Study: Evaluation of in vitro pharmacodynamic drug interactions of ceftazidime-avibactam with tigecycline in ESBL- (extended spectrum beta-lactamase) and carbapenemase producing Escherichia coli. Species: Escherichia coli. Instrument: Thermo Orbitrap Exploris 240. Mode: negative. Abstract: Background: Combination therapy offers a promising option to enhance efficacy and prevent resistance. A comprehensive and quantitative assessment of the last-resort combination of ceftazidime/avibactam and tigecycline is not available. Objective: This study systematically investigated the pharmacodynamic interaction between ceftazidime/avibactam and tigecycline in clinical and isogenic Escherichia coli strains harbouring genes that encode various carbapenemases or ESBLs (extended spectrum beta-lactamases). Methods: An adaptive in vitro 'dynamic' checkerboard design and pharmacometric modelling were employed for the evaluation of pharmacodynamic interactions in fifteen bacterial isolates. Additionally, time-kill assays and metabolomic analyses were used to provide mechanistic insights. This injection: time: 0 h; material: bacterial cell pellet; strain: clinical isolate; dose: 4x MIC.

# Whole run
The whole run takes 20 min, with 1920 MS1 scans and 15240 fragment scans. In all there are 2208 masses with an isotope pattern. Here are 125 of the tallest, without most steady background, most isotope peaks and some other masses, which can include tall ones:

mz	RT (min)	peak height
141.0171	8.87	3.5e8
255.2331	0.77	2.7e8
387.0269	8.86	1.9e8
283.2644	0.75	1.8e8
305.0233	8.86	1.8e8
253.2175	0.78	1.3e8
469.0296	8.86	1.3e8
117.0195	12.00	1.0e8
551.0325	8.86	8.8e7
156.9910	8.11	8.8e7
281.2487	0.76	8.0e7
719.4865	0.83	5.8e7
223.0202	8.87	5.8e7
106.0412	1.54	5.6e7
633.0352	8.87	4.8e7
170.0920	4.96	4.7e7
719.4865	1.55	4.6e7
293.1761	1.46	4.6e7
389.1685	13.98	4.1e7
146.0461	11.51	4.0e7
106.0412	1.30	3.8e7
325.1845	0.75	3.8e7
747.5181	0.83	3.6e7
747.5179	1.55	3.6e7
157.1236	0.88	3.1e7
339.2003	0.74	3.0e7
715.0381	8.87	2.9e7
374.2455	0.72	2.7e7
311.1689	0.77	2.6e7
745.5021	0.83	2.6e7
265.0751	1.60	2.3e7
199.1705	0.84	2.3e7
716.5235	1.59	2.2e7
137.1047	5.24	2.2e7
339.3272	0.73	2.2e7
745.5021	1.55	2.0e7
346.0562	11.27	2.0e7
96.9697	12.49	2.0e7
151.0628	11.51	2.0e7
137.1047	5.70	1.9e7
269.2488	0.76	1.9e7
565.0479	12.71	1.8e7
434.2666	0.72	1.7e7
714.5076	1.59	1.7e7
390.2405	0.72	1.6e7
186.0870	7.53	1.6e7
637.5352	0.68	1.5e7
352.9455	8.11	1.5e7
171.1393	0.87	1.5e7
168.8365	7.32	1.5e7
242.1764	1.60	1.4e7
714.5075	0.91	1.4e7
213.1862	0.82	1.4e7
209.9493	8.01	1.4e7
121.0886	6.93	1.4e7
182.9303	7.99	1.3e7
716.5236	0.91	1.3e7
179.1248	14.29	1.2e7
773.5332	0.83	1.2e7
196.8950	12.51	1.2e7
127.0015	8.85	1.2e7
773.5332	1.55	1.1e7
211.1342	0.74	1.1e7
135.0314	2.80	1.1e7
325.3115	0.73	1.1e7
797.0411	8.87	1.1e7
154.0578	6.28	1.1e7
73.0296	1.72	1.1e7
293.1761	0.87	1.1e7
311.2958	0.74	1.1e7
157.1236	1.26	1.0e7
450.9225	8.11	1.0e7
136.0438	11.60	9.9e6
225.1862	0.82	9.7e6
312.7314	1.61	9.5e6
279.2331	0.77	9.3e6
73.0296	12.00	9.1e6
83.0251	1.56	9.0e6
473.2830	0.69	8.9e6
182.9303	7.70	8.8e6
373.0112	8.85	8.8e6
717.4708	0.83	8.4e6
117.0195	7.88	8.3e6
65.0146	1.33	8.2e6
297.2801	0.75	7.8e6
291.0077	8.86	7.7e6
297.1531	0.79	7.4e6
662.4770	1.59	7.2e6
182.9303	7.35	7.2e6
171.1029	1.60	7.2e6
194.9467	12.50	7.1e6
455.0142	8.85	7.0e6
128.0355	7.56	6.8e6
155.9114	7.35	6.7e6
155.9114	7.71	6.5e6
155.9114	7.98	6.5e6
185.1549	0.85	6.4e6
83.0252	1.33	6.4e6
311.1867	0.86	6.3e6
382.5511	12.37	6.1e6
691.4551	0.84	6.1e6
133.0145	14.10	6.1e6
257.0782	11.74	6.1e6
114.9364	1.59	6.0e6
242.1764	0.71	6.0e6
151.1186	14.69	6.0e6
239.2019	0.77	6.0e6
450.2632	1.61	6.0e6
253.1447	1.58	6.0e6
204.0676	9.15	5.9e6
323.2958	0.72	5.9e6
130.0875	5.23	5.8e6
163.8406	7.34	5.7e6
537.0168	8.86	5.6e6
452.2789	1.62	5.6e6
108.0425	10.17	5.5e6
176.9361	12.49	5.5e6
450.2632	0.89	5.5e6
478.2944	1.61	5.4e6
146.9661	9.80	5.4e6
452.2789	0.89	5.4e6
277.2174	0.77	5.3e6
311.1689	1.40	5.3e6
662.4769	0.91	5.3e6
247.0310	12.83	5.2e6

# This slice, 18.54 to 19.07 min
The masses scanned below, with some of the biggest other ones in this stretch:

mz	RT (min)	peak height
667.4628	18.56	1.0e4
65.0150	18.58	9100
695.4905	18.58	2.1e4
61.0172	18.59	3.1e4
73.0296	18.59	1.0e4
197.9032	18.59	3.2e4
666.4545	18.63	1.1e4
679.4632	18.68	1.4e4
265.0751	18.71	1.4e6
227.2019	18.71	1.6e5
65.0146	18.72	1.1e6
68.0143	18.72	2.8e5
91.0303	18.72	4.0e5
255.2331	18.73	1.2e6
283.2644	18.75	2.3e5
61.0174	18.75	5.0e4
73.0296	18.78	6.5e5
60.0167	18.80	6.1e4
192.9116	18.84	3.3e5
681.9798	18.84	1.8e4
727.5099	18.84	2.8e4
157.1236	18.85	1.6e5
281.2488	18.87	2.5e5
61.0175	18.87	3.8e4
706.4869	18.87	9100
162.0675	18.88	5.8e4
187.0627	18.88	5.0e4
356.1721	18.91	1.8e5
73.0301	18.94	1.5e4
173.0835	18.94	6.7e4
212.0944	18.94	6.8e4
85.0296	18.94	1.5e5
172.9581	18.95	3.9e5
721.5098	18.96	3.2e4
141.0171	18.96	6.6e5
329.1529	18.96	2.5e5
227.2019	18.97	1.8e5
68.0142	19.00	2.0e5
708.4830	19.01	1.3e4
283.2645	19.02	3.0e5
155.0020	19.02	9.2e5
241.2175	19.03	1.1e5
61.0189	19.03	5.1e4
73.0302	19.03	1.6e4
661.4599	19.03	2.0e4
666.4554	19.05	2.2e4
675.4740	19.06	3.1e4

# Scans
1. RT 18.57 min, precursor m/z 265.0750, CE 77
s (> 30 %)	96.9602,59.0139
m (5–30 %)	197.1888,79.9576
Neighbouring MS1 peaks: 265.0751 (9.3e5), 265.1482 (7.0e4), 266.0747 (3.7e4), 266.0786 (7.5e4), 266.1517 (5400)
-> Ion C10H17O6S-, likely [M-H]- of C10H18O6S; structure open. A better scan would help confirm this.
Fragment ions:
  59.0139 C2H3O2-
  96.9602 HO4S-

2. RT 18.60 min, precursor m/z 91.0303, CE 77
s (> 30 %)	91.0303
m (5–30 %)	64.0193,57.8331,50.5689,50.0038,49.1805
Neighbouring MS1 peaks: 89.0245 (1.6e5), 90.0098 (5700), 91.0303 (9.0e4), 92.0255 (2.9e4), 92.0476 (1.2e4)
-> Ion C5H3N2-, likely [M-H]- of C5H4N2; structure open.
Chance of each structure for C5H4N2 [M-H]-:
  Pyrrole-2-carbonitrile, N#Cc1ccc[nH]1: 0.11
  1H-pyrrole-3-carbonitrile, N#Cc1cc[nH]c1: 0.07
  pent-2-enedinitrile, N#CC=CCC#N: 0.03
  not listed: 0.79
Fragment ions:
  50.0038 C3N- loss of C2H3N
  64.0193 C4H2N- loss of HCN
  91.0303 C5H3N2- precursor

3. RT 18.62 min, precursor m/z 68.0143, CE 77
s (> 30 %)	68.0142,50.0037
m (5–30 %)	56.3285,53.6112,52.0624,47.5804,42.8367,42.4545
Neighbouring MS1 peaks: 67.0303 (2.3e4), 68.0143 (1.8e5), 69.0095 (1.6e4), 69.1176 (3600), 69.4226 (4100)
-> Ion formula C3H2NO-; adduct and structure open. A better scan would help confirm this.

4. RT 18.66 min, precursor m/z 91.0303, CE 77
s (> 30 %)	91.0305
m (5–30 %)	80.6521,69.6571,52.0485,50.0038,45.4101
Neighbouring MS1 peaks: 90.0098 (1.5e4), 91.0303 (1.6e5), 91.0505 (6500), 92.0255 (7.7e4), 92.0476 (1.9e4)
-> Ion formula C5H3N2-; adduct and structure open. A better scan would help confirm this.

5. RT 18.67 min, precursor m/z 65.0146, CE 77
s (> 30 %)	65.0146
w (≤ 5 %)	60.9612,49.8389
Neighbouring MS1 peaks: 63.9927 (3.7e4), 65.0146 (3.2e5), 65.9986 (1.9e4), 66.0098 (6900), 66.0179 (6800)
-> Ion formula C3HN2-; adduct and structure open. A better scan would help confirm this.

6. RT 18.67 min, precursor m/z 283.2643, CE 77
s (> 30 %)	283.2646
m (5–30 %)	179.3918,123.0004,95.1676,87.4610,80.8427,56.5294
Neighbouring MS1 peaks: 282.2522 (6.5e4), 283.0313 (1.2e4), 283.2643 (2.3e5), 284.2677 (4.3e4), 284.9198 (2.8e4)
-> Ion formula C18H35O2-; adduct and structure open. A better scan would help confirm this.

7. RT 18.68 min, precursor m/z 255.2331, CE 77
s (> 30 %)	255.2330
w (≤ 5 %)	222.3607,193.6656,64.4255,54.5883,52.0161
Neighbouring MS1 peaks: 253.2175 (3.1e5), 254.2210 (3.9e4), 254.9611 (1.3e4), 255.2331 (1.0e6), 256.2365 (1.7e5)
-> Ion formula C16H31O2-; adduct and structure open. A better scan would help confirm this.

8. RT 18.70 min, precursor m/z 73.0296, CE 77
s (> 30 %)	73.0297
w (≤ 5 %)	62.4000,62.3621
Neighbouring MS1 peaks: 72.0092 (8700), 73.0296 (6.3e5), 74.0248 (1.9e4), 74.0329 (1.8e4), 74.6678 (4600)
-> Ion formula C3H5O2-; adduct and structure open. A better scan would help confirm this.

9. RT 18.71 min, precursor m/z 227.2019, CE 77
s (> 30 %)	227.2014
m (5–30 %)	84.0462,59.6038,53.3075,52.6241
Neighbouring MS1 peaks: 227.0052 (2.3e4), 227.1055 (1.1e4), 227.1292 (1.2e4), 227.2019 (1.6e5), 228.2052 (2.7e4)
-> Ion formula C14H27O2-; adduct and structure open. A better scan would help confirm this.

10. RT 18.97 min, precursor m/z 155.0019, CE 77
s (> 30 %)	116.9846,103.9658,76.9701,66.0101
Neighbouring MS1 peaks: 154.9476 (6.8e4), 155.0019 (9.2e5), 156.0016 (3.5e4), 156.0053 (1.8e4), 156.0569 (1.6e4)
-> Ion formula probably C3H7O5S-. A better scan would help confirm this.

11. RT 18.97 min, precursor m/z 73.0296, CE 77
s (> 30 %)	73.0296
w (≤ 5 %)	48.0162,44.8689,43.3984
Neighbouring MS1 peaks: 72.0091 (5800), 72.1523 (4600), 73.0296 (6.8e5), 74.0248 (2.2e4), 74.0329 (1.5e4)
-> Ion formula C3H5O2-; adduct and structure open. A better scan would help confirm this.

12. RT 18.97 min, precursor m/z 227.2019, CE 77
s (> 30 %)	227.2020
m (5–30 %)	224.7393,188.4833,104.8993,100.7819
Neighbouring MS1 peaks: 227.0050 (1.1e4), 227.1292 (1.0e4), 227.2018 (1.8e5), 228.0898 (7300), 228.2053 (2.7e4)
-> Ion formula C14H27O2-; adduct and structure open. A better scan would help confirm this.

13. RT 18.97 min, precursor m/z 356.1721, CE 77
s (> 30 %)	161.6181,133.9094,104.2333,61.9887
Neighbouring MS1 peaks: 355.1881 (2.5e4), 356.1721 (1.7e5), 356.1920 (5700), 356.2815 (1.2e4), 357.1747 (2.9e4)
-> Ion formula probably C17H26NO7-. A better scan would help confirm this. Much of the strong signal is not assigned to this ion.

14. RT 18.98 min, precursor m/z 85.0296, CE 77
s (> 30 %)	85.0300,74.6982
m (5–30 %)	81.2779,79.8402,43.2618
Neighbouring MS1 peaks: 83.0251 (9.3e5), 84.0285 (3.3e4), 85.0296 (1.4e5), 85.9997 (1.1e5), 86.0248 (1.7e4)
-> Ion formula C4H5O2-; adduct and structure open. A better scan would help confirm this. Much of the strong signal is not assigned to this ion.

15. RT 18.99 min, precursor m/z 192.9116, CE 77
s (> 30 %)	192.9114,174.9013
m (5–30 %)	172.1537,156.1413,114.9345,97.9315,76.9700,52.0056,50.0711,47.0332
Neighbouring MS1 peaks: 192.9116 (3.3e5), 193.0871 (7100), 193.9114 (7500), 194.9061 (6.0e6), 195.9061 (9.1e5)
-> Likely inorganic or metal-containing ion. A better scan would help confirm this.

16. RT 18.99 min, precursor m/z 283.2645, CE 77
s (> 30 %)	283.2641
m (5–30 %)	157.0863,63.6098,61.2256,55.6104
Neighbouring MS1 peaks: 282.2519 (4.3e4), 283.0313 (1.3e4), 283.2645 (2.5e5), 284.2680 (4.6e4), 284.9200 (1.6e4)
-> Ion formula probably C18H35O2-. A better scan would help confirm this.

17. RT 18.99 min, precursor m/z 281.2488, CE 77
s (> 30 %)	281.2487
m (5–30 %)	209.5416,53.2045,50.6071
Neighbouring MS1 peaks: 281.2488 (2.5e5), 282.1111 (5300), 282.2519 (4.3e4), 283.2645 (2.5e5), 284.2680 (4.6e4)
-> Ion formula probably C18H33O2-. A better scan would help confirm this.

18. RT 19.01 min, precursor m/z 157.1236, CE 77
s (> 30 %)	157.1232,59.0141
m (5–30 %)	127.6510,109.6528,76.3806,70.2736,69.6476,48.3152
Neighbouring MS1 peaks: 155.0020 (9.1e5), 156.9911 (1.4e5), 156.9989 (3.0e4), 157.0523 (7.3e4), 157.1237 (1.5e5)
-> Ion formula C9H17O2-; adduct and structure open. A better scan would help confirm this. The spectrum may be mixed.

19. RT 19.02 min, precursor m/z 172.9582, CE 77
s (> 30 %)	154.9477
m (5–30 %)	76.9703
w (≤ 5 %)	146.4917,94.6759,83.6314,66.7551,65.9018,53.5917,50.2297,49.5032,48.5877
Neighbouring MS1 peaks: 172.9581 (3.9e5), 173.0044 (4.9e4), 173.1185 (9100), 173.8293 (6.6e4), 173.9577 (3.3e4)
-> Likely inorganic or metal-containing ion. A better scan would help confirm this.

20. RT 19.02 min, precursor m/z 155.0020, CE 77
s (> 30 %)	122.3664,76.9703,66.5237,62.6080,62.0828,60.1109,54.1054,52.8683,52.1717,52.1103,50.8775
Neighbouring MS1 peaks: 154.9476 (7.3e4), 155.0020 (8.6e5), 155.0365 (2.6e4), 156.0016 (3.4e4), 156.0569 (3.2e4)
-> Ion formula C3H7O5S-; adduct and structure open. A better scan would help confirm this. Much of the strong signal is not assigned to this ion.

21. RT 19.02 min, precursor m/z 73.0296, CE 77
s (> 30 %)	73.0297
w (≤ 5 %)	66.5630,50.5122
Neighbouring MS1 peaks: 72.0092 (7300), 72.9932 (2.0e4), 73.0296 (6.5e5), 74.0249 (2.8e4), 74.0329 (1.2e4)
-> Ion formula C3H5O2-; adduct and structure open. A better scan would help confirm this.

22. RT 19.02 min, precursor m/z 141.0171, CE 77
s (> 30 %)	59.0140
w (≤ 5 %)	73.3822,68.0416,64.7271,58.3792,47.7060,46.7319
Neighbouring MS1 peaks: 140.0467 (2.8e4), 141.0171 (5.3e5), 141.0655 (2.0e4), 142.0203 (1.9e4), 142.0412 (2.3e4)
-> Ion formula probably C4H6NaO4-. Another ion of the same compound would help confirm this.
Fragment ions:
  59.0140 C2H3O2- loss of C2H3NaO2

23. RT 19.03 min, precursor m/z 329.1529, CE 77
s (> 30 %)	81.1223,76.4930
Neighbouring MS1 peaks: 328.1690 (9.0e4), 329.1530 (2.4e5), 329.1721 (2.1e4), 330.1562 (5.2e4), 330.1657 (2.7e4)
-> Ion formula probably C17H26ClO4-. A better scan would help confirm this. Much of the strong signal is not assigned to this ion.

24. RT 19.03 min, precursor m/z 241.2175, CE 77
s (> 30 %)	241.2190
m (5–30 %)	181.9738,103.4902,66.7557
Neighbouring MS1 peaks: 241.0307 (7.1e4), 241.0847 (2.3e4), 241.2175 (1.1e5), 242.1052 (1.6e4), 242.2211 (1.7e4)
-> Ion formula probably C15H29O2-. A better scan would help confirm this. The spectrum may be mixed.

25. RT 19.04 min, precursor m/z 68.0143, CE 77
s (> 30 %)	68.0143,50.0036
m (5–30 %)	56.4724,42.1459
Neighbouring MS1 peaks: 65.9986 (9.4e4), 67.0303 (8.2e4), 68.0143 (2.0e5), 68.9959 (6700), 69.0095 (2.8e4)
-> Ion C3H2NO-, likely [M-H]- of C3H3NO; structure open. A better scan would help confirm this.
Fragment ions:
  50.0036 C3N- loss of H2O
  68.0143 C3H2NO- precursor

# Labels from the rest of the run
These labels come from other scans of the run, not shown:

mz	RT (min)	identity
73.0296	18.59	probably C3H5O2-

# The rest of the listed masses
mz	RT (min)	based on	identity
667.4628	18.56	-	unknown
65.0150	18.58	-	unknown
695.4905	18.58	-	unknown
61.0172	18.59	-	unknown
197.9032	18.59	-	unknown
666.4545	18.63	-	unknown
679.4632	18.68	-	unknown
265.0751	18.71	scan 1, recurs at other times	probably C10H18O6S [M-H]- (perhaps background, or a peak's tail)
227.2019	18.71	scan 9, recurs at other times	probably C14H27O2- (perhaps background, or a peak's tail)
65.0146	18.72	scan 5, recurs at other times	probably C3HN2- (perhaps background, or a peak's tail)
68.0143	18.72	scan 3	probably C3H2NO-
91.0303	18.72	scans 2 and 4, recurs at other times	probably C5H4N2 [M-H]- (perhaps background, or a peak's tail)
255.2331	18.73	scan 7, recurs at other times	probably C16H31O2- (perhaps background, or a peak's tail)
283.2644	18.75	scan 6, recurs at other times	probably C18H35O2- (perhaps background, or a peak's tail)
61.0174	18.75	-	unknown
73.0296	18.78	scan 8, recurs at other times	probably C3H5O2- (perhaps background, or a peak's tail)
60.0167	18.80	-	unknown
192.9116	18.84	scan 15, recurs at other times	probably an inorganic or metal-containing ion (perhaps background, or a peak's tail)
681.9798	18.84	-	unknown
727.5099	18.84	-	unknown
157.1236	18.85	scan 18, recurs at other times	probably C9H17O2- (the spectrum may be mixed) (perhaps background, or a peak's tail)
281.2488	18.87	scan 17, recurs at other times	tentatively C18H33O2- (perhaps background, or a peak's tail)
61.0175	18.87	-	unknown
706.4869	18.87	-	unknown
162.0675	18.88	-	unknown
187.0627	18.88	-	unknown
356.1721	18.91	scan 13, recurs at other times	tentatively C17H26NO7- (the spectrum may be mixed) (perhaps background, or a peak's tail)
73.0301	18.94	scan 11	probably C3H5O2-
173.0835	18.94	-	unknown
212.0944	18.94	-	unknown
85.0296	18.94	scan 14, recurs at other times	probably C4H5O2- (the spectrum may be mixed) (perhaps background, or a peak's tail)
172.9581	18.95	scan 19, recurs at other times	probably an inorganic or metal-containing ion (perhaps background, or a peak's tail)
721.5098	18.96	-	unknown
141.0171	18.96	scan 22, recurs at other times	tentatively C4H6NaO4- (perhaps background, or a peak's tail)
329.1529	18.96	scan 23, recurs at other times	tentatively C17H26ClO4- (the spectrum may be mixed) (perhaps background, or a peak's tail)
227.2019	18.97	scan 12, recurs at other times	probably C14H27O2- (perhaps background, or a peak's tail)
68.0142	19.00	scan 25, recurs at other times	probably C3H3NO [M-H]- (perhaps background, or a peak's tail)
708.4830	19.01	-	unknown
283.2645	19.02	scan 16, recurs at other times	tentatively C18H35O2- (perhaps background, or a peak's tail)
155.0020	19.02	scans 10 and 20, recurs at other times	tentatively C3H7O5S- (perhaps background, or a peak's tail)
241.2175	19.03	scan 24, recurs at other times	tentatively C15H29O2- (the spectrum may be mixed) (perhaps background, or a peak's tail)
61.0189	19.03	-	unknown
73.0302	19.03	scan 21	probably C3H5O2-
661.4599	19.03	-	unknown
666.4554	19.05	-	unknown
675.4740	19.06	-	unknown